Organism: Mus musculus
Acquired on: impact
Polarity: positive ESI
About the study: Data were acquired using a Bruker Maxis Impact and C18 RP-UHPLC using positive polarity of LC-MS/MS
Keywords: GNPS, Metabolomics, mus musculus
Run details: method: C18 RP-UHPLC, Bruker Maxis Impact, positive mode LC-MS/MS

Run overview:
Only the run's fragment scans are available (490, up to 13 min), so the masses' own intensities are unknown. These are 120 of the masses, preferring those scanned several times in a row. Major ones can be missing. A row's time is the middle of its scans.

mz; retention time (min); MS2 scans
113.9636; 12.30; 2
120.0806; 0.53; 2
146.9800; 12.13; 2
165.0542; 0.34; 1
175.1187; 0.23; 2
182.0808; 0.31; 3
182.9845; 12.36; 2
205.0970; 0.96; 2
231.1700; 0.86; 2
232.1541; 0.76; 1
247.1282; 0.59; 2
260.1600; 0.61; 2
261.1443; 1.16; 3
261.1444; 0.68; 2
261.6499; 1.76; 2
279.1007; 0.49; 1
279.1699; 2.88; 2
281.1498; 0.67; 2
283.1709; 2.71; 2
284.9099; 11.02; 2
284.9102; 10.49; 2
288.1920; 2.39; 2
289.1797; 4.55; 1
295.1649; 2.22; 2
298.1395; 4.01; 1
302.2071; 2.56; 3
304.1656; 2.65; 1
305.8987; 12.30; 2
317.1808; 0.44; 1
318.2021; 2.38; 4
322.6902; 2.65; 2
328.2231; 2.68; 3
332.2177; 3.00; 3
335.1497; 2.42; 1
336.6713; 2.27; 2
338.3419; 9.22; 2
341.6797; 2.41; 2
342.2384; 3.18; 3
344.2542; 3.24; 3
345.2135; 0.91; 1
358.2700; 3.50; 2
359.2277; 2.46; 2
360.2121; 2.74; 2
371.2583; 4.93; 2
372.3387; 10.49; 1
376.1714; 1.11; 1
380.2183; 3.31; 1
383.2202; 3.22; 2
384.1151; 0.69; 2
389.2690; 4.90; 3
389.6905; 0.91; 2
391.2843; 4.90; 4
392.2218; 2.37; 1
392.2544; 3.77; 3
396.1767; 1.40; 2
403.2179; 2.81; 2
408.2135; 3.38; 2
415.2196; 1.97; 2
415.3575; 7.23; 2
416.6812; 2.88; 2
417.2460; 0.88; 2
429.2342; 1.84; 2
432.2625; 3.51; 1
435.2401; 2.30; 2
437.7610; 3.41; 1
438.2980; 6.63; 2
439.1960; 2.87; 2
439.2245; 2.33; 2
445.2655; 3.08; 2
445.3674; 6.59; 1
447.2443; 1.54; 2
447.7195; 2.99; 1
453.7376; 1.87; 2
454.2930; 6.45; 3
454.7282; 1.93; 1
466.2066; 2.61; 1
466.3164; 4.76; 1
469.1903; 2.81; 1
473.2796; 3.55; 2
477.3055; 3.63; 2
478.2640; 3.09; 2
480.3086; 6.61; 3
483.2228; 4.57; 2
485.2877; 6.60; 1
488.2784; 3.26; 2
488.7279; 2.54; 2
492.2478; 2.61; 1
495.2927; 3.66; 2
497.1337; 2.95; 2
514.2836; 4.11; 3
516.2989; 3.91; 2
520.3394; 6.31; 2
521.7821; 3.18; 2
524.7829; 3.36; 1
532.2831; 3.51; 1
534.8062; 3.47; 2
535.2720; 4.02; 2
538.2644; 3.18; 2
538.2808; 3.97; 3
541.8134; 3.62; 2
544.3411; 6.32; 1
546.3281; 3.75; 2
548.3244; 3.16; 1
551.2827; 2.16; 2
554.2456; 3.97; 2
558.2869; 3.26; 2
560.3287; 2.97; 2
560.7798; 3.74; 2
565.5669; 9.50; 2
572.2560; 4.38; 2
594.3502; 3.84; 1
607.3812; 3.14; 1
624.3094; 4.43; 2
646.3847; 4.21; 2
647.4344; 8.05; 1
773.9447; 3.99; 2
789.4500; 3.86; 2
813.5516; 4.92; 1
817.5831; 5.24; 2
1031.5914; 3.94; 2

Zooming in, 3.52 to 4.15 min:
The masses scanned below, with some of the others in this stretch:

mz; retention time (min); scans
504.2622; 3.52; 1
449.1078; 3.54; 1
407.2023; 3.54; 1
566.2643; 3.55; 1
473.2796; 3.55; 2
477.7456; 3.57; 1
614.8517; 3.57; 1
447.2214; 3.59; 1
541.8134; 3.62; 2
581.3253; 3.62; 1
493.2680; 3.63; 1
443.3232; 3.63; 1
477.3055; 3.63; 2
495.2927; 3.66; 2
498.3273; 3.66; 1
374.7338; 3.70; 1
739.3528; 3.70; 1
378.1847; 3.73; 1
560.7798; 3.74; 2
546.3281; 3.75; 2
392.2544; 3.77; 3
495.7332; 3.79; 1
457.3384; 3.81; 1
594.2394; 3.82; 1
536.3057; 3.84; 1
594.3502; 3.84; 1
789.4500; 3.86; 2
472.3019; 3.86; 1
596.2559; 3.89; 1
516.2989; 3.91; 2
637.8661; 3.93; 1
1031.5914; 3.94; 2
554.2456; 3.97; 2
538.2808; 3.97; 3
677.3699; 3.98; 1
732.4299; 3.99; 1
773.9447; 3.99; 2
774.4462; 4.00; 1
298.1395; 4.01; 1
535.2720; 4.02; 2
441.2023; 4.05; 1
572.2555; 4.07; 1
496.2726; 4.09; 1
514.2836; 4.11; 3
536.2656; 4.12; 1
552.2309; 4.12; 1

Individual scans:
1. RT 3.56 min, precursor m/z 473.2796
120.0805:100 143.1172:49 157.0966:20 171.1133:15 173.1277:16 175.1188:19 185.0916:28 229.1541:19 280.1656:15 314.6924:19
Likely formula C22H40N4O5S ([M+H]+, ion C22H41N4O5S+). This scan alone may not settle the call. Estimated probability 0.80.

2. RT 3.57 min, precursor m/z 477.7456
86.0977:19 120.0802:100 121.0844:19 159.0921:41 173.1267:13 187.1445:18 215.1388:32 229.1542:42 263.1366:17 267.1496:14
Fragments with one fitting formula: 159.0921 C10H11N2+. Commonly read as 159.0921 (tryptophan immonium), though other structures fit.

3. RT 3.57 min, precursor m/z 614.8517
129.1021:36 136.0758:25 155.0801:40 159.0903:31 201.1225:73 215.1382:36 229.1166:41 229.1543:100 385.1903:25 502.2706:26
Fragments with one fitting formula: 136.0758 C8H10NO+. Commonly read as 136.0758 (tyrosine immonium), though other structures fit.

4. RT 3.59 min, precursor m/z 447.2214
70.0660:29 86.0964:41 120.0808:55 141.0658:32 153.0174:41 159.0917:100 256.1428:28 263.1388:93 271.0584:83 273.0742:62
Fragments with one fitting formula: 159.0917 C10H11N2+, 141.0658 C6H9N2O2+, 86.0964 C5H12N+. Commonly read as 159.0917 (tryptophan immonium), 86.0964 (leucine or isoleucine immonium), though other structures fit.

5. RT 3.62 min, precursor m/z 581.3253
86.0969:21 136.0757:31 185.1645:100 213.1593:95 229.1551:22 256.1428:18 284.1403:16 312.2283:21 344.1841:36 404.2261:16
Fragments with one fitting formula: 136.0757 C8H10NO+, 86.0969 C5H12N+. Commonly read as 136.0757 (tyrosine immonium), 86.0969 (leucine or isoleucine immonium), though other structures fit.

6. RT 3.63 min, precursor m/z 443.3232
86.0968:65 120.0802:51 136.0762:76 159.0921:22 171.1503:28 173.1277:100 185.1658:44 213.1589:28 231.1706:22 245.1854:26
Fragments: 245.1854 C12H25N2O3+, 213.1589 C11H21N2O2+, 173.1277 C8H17N2O2+, 159.0921 C10H11N2+, 136.0762 C8H10NO+, 86.0968 C5H12N+. Best ion formula, uncertain: C22H43N4O5+. Estimated probability 0.69.

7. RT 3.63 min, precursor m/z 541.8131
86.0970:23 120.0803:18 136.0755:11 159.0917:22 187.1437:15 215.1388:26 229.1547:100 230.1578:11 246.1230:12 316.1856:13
Fragments with one fitting formula: 159.0917 C10H11N2+, 136.0755 C8H10NO+. Commonly read as 159.0917 (tryptophan immonium), though other structures fit.

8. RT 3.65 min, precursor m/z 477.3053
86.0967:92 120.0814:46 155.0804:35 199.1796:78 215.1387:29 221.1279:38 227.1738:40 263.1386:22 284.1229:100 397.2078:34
Fragments with one fitting formula: 86.0967 C5H12N+. Commonly read as 86.0967 (leucine or isoleucine immonium), though other structures fit.

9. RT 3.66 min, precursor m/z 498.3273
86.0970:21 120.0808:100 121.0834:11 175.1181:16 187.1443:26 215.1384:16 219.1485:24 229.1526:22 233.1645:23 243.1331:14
Likely formula C24H43N5O6 ([M+H]+, ion C24H44N5O6+). This scan alone may not settle the call. Estimated probability 0.81.

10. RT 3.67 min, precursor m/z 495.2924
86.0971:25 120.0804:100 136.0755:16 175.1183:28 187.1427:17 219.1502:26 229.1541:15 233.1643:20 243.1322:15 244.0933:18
Fragments with one fitting formula: 136.0755 C8H10NO+. Commonly read as 136.0755 (tyrosine immonium), though other structures fit.

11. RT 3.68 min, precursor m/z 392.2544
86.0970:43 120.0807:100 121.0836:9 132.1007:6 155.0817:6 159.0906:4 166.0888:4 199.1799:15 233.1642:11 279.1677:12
Assigned ions: 233.1642 C14H21N2O+, 199.1799 C11H23N2O+, 132.1007 C6H14NO2+, 86.0970 C5H12N+. [M+H]+ of C21H33N3O4; a weak lead is Phe-Leu-Ile, CCC(C)C(NC(=O)C(CC(C)C)NC(=O)C(N)Cc1ccccc1)C(=O)O or something close to it. Estimated probability 0.52. Class: Polypeptides.

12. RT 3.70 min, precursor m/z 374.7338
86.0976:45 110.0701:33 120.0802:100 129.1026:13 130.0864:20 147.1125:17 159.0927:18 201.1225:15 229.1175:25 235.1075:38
Fragments with one fitting formula: 147.1125 C6H15N2O2+, 130.0864 C6H12NO2+.

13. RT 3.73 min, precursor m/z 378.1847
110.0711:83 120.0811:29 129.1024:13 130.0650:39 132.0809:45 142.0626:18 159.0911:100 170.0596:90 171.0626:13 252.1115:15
Fragments with one fitting formula: 159.0911 C10H11N2+, 132.0809 C9H10N+, 130.0650 C9H8N+, 110.0711 C5H8N3+. Commonly read as 159.0911 (tryptophan immonium), 130.0650 (indole methylene), 110.0711 (histidine immonium), though other structures fit.

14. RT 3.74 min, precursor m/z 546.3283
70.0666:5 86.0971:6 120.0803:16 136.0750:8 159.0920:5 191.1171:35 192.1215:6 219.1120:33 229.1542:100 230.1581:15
Assigned ions: 229.1542 C11H21N2O3+, 219.1120 C12H15N2O2+, 191.1171 C11H15N2O+. Best ion formula, uncertain: C28H44N5O6+. Estimated probability 0.87. Class: Polypeptides.

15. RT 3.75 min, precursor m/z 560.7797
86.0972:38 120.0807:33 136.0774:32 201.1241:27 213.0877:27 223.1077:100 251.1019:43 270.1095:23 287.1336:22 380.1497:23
No confident match or formula.

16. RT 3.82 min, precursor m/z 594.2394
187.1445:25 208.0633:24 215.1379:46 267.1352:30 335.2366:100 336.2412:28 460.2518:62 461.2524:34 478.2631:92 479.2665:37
Likely formula C26H43NO10S2 ([M+H]+, ion C26H44NO10S2+). Estimated probability 0.82. Class: Steroids and steroid derivatives.
Ranked candidates for C26H43NO10S2 [M+H]+:
CC(CCC(=O)NCCS(=O)(=O)O)C1CCC2C3C(=O)CC4CC(OS(=O)(=O)O)CCC4(C)C3CC(O)C12C (in silico) 0.04
CC(CCC(=O)NCCS(=O)(=O)O)C1CCC2C3C(OS(=O)(=O)O)CC4CC(=O)CCC4(C)C3CC(O)C12C (in silico) 0.03
CC(CCC(=O)NCCS(=O)(=O)O)C1CCC2C3C(O)CC4CC(=O)CCC4(C)C3CC(OS(=O)(=O)O)C12C (in silico) 0.03
not listed 0.90

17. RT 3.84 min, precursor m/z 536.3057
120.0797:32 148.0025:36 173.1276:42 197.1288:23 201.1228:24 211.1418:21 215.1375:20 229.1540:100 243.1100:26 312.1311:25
Unknown.

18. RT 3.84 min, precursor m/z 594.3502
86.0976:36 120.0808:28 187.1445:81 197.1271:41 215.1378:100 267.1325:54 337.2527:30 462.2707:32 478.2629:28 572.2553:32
Fragments: 462.2707 C23H36N5O5+, 337.2527 C24H33O+, 187.1445 C9H19N2O2+. Best ion formula, uncertain: C29H48N5O8+. Estimated probability 0.77.
Ranked candidates for C29H47N5O8 [M+H]+:
CCC(C)C(NC(=O)C(NC(=O)C(CC(C)C)NC(=O)C(N)C(C)O)C(C)O)C(=O)NC(Cc1ccccc1)C(=O)O (in silico) 0.10
not listed 0.90

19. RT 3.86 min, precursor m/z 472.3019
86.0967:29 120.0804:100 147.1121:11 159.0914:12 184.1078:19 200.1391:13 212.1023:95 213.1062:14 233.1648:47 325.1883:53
Fragments with one fitting formula: 159.0914 C10H11N2+, 147.1121 C6H15N2O2+, 86.0967 C5H12N+. Commonly read as 86.0967 (leucine or isoleucine immonium), though other structures fit. Formula candidates: C23H42N3O7+ 0.22.

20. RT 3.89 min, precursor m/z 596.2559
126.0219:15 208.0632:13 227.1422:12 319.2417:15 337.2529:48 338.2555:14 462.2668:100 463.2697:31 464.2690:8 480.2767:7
Peaks explained: 337.2529 C24H33O+, 319.2417 C24H31+, 227.1422 C16H19O+, 208.0632 C7H14NO4S+, 126.0219 C2H8NO3S+. Composition C26H46NO10S2+; not identified further.

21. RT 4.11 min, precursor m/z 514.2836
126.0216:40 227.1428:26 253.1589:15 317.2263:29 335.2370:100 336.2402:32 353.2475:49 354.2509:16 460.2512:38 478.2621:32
Precursor loses 2 H2O to 478.2621, 3 H2O to 460.2512. Fragments: 460.2512 C26H38NO4S+, 353.2475 C24H33O2+, 335.2370 C24H31O+, 126.0216 C2H8NO3S+. Likely 7-oxo-taurodeoxycholate, CC(CCC(=O)NCCS(=O)(=O)O)C1CCC2C3C(=O)CC4CC(O)CCC4(C)C3CC(O)C12C (C26H43NO7S, [M+H]+). Estimated probability 0.70. Class: Steroids and steroid derivatives.
Ranked candidates for C26H43NO7S [M+H]+:
7-oxo-taurodeoxycholate, CC(CCC(=O)NCCS(=O)(=O)O)C1CCC2C3C(=O)CC4CC(O)CCC4(C)C3CC(O)C12C 0.70
not listed 0.30

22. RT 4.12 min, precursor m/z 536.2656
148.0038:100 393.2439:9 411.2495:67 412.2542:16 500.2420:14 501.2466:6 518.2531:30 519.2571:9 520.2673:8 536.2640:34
Comes out with scan 21, and the two masses fit one molecule, C26H43NO7S, as [M+H]+ there and [M+Na]+ here. From this scan alone: Precursor loses H2O to 518.2531. Fragments: 518.2531 C26H41NNaO6S+, 411.2495 C24H36NaO4+, 148.0038 C2H7NNaO3S+. [M+Na]+ of C26H43NO7S; a weak lead is CC(CCC(=O)NCCS(=O)(=O)O)C1CCC2C3C(O)CC4CC(O)CCC4(C)C3CC(=O)C12C or something close to it. Estimated probability 0.60. Class: Steroids and steroid derivatives.

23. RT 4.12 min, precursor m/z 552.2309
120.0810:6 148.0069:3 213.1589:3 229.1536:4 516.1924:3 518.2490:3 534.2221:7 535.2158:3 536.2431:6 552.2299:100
Best ion formula, uncertain: C24H34N5O10+. The call may need more than this one scan.

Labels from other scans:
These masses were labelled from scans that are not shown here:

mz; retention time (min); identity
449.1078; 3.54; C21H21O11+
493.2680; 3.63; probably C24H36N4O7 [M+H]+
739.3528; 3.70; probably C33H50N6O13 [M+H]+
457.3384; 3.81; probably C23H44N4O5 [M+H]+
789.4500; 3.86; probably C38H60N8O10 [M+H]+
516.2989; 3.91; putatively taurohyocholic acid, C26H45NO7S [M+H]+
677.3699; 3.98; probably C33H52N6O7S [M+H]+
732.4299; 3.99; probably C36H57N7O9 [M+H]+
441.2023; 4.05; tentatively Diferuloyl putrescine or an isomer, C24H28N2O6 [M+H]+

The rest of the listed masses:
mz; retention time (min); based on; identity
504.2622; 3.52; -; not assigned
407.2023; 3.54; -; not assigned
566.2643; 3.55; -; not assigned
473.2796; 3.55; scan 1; probably C22H40N4O5S [M+H]+
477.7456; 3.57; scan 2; not assigned
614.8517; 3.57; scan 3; not assigned
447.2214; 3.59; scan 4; not assigned
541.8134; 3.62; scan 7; not assigned
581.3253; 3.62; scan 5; not assigned
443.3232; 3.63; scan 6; tentatively C22H43N4O5+
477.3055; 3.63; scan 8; not assigned
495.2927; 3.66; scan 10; not assigned
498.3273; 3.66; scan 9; probably C24H43N5O6 [M+H]+
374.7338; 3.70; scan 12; not assigned
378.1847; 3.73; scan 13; not assigned
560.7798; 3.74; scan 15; not assigned
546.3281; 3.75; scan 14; tentatively C28H44N5O6+
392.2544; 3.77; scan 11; tentatively Phe-Leu-Ile or an isomer, C21H33N3O4 [M+H]+
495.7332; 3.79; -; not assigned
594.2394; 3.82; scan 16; probably C26H43NO10S2 [M+H]+
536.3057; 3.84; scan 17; not assigned
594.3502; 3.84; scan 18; tentatively C29H48N5O8+
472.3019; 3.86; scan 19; not assigned
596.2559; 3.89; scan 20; probably C26H46NO10S2+
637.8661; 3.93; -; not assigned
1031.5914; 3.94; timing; probably [2M+H]+ of the molecule that gives 516.2989 (putatively taurohyocholic acid)
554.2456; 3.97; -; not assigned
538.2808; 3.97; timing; probably [M+Na]+ of the molecule that gives 516.2989 (putatively taurohyocholic acid)
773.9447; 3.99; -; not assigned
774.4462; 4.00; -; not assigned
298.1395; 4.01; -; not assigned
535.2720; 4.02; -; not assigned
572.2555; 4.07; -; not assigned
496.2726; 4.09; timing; probably [M+H-H2O]+ of the molecule that gives 514.2836 (likely 7-oxo-taurodeoxycholate)
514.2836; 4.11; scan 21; likely 7-oxo-taurodeoxycholate, C26H43NO7S [M+H]+
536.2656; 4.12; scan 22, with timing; tentatively CC(CCC(=O)NCCS(=O)(=O)O)C1CCC2C3C(O)CC4CC(O)CCC4(C)C3CC(=O)C12C or an isomer, C26H43NO7S [M+Na]+, though it may just be [M+Na]+ of the molecule that gives 514.2836 (likely 7-oxo-taurodeoxycholate)
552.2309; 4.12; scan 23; tentatively C24H34N5O10+

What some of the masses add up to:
- At 3.91 min, 3 masses probably come from one molecule, putatively taurohyocholic acid (C26H45NO7S): 516.2989 [M+H]+, 538.2808 [M+Na]+ and 1031.5914 [2M+H]+.
- At 4.11 min, 2 masses probably come from one molecule, likely 7-oxo-taurodeoxycholate (C26H43NO7S): 514.2836 [M+H]+ and 496.2726 [M+H-H2O]+.